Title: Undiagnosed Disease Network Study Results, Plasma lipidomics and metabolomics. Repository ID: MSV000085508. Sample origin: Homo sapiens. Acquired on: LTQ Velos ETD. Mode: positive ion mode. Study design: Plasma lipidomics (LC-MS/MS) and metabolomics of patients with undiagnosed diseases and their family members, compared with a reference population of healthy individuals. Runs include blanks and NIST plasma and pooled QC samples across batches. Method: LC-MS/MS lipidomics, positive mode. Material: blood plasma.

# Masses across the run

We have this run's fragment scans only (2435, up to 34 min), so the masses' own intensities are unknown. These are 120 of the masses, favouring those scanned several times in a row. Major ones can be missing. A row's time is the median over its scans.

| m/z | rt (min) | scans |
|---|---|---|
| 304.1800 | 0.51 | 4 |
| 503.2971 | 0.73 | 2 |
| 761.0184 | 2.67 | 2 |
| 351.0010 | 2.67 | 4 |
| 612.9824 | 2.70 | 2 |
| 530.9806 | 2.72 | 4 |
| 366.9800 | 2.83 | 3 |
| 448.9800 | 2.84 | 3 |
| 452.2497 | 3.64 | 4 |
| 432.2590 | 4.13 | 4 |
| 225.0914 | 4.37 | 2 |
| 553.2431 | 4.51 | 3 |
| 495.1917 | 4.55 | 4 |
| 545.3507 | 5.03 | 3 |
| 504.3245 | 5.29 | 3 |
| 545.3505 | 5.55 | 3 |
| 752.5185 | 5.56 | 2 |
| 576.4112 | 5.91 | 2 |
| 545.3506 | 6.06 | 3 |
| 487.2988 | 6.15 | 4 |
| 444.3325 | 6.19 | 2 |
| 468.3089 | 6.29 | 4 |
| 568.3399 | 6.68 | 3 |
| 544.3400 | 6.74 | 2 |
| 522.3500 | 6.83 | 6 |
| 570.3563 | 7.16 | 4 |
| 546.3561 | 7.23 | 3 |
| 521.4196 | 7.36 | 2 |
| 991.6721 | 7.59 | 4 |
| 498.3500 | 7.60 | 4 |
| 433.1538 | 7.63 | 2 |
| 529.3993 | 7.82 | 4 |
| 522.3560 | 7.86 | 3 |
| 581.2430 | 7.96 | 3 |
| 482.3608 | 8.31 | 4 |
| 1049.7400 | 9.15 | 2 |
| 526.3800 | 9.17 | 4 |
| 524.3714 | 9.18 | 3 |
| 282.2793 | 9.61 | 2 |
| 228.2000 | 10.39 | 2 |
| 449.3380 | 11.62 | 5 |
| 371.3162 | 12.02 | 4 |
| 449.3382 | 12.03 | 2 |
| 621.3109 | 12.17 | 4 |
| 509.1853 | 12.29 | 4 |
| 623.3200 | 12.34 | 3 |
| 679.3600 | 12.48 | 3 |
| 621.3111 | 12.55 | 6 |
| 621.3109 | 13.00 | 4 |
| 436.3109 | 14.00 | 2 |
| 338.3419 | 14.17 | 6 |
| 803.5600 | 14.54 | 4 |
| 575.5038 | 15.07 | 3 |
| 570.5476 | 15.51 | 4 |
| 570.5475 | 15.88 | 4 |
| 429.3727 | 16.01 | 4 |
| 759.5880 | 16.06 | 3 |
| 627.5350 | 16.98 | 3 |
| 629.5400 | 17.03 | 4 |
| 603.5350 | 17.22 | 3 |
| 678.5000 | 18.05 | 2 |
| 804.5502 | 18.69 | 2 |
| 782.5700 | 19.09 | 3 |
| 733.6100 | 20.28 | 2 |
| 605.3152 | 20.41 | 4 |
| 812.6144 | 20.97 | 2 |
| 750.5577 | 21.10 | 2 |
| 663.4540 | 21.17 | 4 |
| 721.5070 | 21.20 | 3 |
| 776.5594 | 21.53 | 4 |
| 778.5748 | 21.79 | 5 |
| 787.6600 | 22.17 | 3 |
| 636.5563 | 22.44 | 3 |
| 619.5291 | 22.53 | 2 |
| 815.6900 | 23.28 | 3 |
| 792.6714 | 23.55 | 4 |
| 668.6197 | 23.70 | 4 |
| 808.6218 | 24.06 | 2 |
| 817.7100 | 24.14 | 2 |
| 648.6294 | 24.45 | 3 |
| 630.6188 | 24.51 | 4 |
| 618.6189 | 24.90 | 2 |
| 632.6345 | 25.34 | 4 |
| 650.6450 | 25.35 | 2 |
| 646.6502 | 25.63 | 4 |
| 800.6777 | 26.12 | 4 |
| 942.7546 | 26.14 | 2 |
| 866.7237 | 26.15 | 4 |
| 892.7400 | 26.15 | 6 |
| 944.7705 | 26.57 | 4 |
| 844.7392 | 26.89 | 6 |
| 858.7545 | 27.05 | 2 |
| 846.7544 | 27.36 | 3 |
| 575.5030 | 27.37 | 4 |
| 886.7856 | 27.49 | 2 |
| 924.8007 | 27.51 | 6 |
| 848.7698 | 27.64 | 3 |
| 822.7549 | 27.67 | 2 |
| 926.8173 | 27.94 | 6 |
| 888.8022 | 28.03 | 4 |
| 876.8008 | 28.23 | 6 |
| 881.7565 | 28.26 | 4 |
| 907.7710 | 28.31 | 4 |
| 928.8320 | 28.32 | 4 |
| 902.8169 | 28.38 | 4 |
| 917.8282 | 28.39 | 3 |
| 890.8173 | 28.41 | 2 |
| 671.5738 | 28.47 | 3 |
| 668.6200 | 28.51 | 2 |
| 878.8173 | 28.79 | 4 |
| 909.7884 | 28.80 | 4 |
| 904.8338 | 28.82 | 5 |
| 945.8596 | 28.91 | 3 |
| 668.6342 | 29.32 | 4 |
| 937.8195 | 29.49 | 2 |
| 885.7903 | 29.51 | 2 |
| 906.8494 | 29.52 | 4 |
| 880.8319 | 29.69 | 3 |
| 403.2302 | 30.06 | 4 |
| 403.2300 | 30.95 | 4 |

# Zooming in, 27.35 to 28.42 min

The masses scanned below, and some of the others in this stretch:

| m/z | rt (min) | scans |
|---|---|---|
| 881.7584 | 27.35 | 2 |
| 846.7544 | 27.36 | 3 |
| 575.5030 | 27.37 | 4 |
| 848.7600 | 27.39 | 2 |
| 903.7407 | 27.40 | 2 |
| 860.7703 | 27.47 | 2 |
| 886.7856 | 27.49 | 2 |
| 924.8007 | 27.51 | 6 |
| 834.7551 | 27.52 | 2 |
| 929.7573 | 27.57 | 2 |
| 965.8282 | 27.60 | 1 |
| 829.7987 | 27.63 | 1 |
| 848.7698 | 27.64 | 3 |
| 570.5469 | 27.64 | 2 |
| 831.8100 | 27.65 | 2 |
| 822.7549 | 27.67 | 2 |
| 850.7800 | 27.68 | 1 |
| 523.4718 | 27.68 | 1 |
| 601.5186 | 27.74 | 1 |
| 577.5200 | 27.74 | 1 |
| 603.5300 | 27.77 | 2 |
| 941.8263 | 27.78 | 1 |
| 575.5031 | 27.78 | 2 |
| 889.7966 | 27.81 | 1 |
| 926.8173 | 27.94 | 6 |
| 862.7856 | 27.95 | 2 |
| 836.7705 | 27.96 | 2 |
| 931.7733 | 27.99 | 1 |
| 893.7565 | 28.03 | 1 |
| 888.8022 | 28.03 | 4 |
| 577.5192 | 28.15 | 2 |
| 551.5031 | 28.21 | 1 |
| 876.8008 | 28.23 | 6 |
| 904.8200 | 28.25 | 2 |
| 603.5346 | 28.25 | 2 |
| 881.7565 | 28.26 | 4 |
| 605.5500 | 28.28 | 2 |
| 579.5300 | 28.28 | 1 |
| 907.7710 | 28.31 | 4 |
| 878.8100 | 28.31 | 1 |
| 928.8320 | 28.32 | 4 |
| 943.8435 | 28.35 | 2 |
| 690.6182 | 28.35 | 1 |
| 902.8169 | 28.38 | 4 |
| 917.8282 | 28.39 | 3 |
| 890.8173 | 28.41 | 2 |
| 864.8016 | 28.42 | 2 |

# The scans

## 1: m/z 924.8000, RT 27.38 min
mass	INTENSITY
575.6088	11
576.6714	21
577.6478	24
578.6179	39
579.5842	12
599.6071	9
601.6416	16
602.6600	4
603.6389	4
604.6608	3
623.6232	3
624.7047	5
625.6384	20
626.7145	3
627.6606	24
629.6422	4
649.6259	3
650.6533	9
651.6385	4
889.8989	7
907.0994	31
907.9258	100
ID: Tentative composition C59H106NO6+. Some main peaks are unassigned, so the spectrum may be mixed.

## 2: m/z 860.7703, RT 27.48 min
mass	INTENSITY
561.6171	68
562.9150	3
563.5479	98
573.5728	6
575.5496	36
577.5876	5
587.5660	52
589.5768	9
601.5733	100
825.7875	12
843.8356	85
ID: Tentative composition C54H102NO6+.

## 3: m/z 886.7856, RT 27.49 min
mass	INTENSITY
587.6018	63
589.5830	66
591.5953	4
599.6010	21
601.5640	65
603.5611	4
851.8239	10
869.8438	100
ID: Tentative composition C56H104NO6+.

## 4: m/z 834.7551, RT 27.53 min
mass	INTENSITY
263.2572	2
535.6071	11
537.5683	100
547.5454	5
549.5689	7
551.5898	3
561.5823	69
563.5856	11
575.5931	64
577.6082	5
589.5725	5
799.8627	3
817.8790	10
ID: Tentative composition C52H100NO6+. A better scan would help confirm this.

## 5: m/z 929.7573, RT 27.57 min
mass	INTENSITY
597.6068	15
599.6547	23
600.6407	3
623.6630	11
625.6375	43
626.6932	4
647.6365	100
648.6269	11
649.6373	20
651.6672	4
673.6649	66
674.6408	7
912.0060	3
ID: C59H102NaO6+; most likely C59H102O6 as [M+Na]+. No structure assigned. Class: Glycerolipids. A better scan would help confirm this.

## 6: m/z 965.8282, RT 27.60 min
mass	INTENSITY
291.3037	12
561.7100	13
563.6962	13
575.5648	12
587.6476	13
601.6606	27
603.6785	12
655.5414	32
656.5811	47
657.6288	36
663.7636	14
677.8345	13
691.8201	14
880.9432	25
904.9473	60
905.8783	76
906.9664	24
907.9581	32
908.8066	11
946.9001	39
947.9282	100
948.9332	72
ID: Tentative composition C61H109N2O6+. Another ion of the same compound would help confirm this.

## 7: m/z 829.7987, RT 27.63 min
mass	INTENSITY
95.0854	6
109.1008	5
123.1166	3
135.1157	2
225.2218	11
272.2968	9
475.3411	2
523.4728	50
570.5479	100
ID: Fragments with one fitting formula: 109.1008 C8H13+, 95.0854 C7H11+. No formula scored well. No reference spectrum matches.

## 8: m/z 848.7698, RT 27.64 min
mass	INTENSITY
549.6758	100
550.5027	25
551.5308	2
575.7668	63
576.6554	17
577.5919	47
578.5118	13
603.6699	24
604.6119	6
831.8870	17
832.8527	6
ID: Tentative composition C53H102NO6+.

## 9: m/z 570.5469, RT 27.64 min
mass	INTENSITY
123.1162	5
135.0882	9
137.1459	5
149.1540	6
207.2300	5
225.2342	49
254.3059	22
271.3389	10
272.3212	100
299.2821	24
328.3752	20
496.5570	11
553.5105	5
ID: Tentative composition C35H72NO4+. A better scan would help confirm this.

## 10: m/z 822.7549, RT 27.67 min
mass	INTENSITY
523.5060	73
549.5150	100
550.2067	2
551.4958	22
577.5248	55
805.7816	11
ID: Tentative composition C51H100NO6+. A better scan would help confirm this.

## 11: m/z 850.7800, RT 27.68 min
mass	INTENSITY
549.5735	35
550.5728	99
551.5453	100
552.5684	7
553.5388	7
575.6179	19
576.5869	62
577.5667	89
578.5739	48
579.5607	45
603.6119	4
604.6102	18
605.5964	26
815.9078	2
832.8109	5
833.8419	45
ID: Tentative composition C53H102NO6+. What was isolated is the M+2 isotope of that ion.

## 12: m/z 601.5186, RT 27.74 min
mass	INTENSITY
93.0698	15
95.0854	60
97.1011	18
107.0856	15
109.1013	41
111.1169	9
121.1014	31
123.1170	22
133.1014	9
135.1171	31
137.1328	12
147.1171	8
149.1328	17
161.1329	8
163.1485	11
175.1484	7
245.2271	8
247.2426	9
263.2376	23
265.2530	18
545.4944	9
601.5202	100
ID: Tentative composition C39H69O4+.

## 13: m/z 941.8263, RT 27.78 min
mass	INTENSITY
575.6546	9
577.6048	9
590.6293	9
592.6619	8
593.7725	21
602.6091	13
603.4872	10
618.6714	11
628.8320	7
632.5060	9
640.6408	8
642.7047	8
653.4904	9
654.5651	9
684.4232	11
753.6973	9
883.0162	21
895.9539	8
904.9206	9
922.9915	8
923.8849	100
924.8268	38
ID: Tentative composition C59H109N2O6+. Another ion of the same compound would help confirm this.

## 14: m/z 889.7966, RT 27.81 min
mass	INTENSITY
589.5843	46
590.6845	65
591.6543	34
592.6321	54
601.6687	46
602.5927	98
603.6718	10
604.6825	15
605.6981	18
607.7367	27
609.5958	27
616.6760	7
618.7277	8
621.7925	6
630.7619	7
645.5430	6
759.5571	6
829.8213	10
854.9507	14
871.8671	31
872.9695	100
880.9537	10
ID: Tentative composition C55H105N2O6+. Another ion of the same compound would help confirm this.

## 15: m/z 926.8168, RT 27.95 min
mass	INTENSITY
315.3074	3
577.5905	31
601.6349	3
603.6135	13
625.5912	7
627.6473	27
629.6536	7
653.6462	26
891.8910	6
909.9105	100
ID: Ion formula C59H108NO6+; adduct and structure open. A better scan would help confirm this. Some main peaks are unassigned, so the spectrum may be mixed.

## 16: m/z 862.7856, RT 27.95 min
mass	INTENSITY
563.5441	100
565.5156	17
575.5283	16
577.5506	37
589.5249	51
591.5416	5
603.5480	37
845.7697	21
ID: Ion formula C54H104NO6+; adduct and structure open.

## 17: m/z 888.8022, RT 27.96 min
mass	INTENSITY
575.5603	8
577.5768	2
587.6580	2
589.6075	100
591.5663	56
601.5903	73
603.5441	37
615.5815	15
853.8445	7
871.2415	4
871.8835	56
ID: Ion formula C56H106NO6+; adduct and structure open. A better scan would help confirm this.

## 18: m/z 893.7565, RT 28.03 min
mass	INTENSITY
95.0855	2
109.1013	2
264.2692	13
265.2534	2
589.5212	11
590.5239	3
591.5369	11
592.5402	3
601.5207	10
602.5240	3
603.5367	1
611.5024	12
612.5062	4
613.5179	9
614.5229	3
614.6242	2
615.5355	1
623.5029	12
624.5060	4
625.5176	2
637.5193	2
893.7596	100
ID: Ion formula C56H102NaO6+; adduct and structure open.

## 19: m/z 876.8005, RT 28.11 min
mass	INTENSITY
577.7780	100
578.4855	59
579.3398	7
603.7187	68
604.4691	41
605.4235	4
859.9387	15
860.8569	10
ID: Tentative composition C55H106NO6+.

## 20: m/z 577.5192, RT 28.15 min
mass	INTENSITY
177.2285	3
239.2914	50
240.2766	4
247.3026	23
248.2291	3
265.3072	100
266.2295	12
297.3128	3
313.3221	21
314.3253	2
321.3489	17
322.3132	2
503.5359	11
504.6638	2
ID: Tentative composition C37H69O4+. A better scan would help confirm this.

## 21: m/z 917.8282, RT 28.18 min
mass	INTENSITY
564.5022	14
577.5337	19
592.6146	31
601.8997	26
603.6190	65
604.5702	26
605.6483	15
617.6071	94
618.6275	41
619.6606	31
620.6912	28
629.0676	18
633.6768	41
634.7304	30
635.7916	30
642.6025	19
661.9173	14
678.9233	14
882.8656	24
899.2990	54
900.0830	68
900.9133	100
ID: Tentative composition C57H109N2O6+. A better scan would help confirm this.

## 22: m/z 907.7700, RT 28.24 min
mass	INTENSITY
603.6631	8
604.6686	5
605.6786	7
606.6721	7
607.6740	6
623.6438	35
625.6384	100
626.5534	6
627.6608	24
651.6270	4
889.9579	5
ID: Ion formula C57H104NaO6+; adduct and structure open. A better scan would help confirm this.

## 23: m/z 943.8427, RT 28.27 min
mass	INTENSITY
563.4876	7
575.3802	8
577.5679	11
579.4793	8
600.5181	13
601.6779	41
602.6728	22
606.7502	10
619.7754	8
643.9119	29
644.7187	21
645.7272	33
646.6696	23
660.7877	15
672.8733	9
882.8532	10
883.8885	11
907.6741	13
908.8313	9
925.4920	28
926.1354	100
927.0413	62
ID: Tentative composition C59H111N2O6+. Another ion of the same compound would help confirm this.

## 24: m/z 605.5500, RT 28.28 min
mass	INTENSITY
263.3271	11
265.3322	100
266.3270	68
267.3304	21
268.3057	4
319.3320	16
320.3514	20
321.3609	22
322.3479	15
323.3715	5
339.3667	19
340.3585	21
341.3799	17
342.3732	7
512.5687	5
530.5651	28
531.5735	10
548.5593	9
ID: Ion formula C39H73O4+; adduct and structure open. A better scan would help confirm this.

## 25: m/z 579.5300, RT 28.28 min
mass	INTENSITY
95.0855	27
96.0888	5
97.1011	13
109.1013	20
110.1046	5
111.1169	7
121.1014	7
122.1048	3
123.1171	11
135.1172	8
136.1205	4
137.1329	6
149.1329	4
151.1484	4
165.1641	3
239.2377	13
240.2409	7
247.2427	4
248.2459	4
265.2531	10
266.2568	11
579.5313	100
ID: Fragments with one fitting formula: 135.1172 C10H15+, 123.1171 C9H15+, 109.1013 C8H13+, 97.1011 C7H13+, 95.0855 C7H11+. No formula scored well. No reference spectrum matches.

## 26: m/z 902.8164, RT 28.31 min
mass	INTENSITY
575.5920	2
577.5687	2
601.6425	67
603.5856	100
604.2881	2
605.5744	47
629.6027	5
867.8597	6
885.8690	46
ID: Tentative composition C57H108NO6+.

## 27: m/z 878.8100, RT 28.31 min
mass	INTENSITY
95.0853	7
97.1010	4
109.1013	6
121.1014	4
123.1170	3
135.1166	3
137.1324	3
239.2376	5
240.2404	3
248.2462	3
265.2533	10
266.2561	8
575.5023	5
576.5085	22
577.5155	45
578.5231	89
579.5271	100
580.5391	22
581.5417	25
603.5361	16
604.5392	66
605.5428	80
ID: Tentative composition C55H106NO6+. What was isolated is the M+2 isotope of that ion.

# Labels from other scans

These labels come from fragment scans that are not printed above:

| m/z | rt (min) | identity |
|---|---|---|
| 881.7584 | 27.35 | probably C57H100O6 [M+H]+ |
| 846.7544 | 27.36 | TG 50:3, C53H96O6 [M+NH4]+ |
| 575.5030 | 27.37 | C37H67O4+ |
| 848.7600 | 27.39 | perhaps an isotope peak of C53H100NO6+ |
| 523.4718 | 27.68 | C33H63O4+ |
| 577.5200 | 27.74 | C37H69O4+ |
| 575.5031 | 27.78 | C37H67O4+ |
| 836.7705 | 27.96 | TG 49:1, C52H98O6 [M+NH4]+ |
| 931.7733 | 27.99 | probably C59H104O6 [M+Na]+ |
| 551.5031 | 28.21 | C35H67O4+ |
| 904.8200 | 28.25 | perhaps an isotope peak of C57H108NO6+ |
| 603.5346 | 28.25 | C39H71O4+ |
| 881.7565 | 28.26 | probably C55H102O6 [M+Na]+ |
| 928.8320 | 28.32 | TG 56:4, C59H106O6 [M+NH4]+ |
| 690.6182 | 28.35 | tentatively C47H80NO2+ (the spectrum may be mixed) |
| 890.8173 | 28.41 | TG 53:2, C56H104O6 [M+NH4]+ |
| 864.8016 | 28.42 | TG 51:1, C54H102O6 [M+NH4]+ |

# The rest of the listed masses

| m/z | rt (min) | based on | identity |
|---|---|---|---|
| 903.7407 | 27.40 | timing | probably [M+Na]+ of the molecule that gives 881.7584 (C57H100O6) |
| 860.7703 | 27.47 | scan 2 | tentatively C54H102NO6+ |
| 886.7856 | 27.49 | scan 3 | tentatively C56H104NO6+ |
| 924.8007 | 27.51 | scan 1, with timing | probably [M+NH4]+ of the molecule that gives 929.7573 (C59H102O6) |
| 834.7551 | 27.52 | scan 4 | tentatively C52H100NO6+ |
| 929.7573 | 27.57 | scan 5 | probably C59H102O6 [M+Na]+ |
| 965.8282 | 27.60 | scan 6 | tentatively C61H109N2O6+ |
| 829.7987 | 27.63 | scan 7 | no label |
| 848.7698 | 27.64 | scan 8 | tentatively C53H102NO6+ |
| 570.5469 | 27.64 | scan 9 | tentatively C35H72NO4+ |
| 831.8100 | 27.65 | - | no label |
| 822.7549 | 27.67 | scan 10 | tentatively C51H100NO6+ |
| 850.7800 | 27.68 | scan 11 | perhaps an isotope peak of C53H102NO6+ |
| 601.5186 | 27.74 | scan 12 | tentatively C39H69O4+ |
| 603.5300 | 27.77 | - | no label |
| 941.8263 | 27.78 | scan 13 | tentatively C59H109N2O6+ |
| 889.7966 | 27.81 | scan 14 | tentatively C55H105N2O6+ |
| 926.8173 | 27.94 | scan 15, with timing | probably [M+NH4]+ of the molecule that gives 931.7733 (C59H104O6) |
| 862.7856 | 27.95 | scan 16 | probably C54H104NO6+ |
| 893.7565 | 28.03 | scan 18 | C56H102NaO6+ |
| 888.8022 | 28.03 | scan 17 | probably C56H106NO6+ |
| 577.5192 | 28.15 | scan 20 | tentatively C37H69O4+ |
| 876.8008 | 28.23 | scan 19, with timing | probably [M+NH4]+ of the molecule that gives 881.7565 (C55H102O6) |
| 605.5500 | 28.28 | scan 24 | probably C39H73O4+ |
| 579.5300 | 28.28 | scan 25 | no label |
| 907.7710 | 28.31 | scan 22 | probably C57H104NaO6+ |
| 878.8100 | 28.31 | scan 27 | perhaps an isotope peak of C55H106NO6+ |
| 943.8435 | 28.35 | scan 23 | tentatively C59H111N2O6+ |
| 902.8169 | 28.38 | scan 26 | tentatively C57H108NO6+ |
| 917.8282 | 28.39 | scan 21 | tentatively C57H109N2O6+ |

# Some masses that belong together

- At 27.35 min, 2 masses probably come from one molecule, C57H100O6: 881.7584 [M+H]+ and 903.7407 [M+Na]+.
- At 27.57 min, 2 masses probably come from one molecule, C59H102O6: 929.7573 [M+Na]+ and 924.8007 [M+NH4]+.
- At 27.99 min, 2 masses probably come from one molecule, C59H104O6: 931.7733 [M+Na]+ and 926.8173 [M+NH4]+.
- At 28.26 min, 2 masses probably come from one molecule, C55H102O6: 881.7565 [M+Na]+ and 876.8008 [M+NH4]+.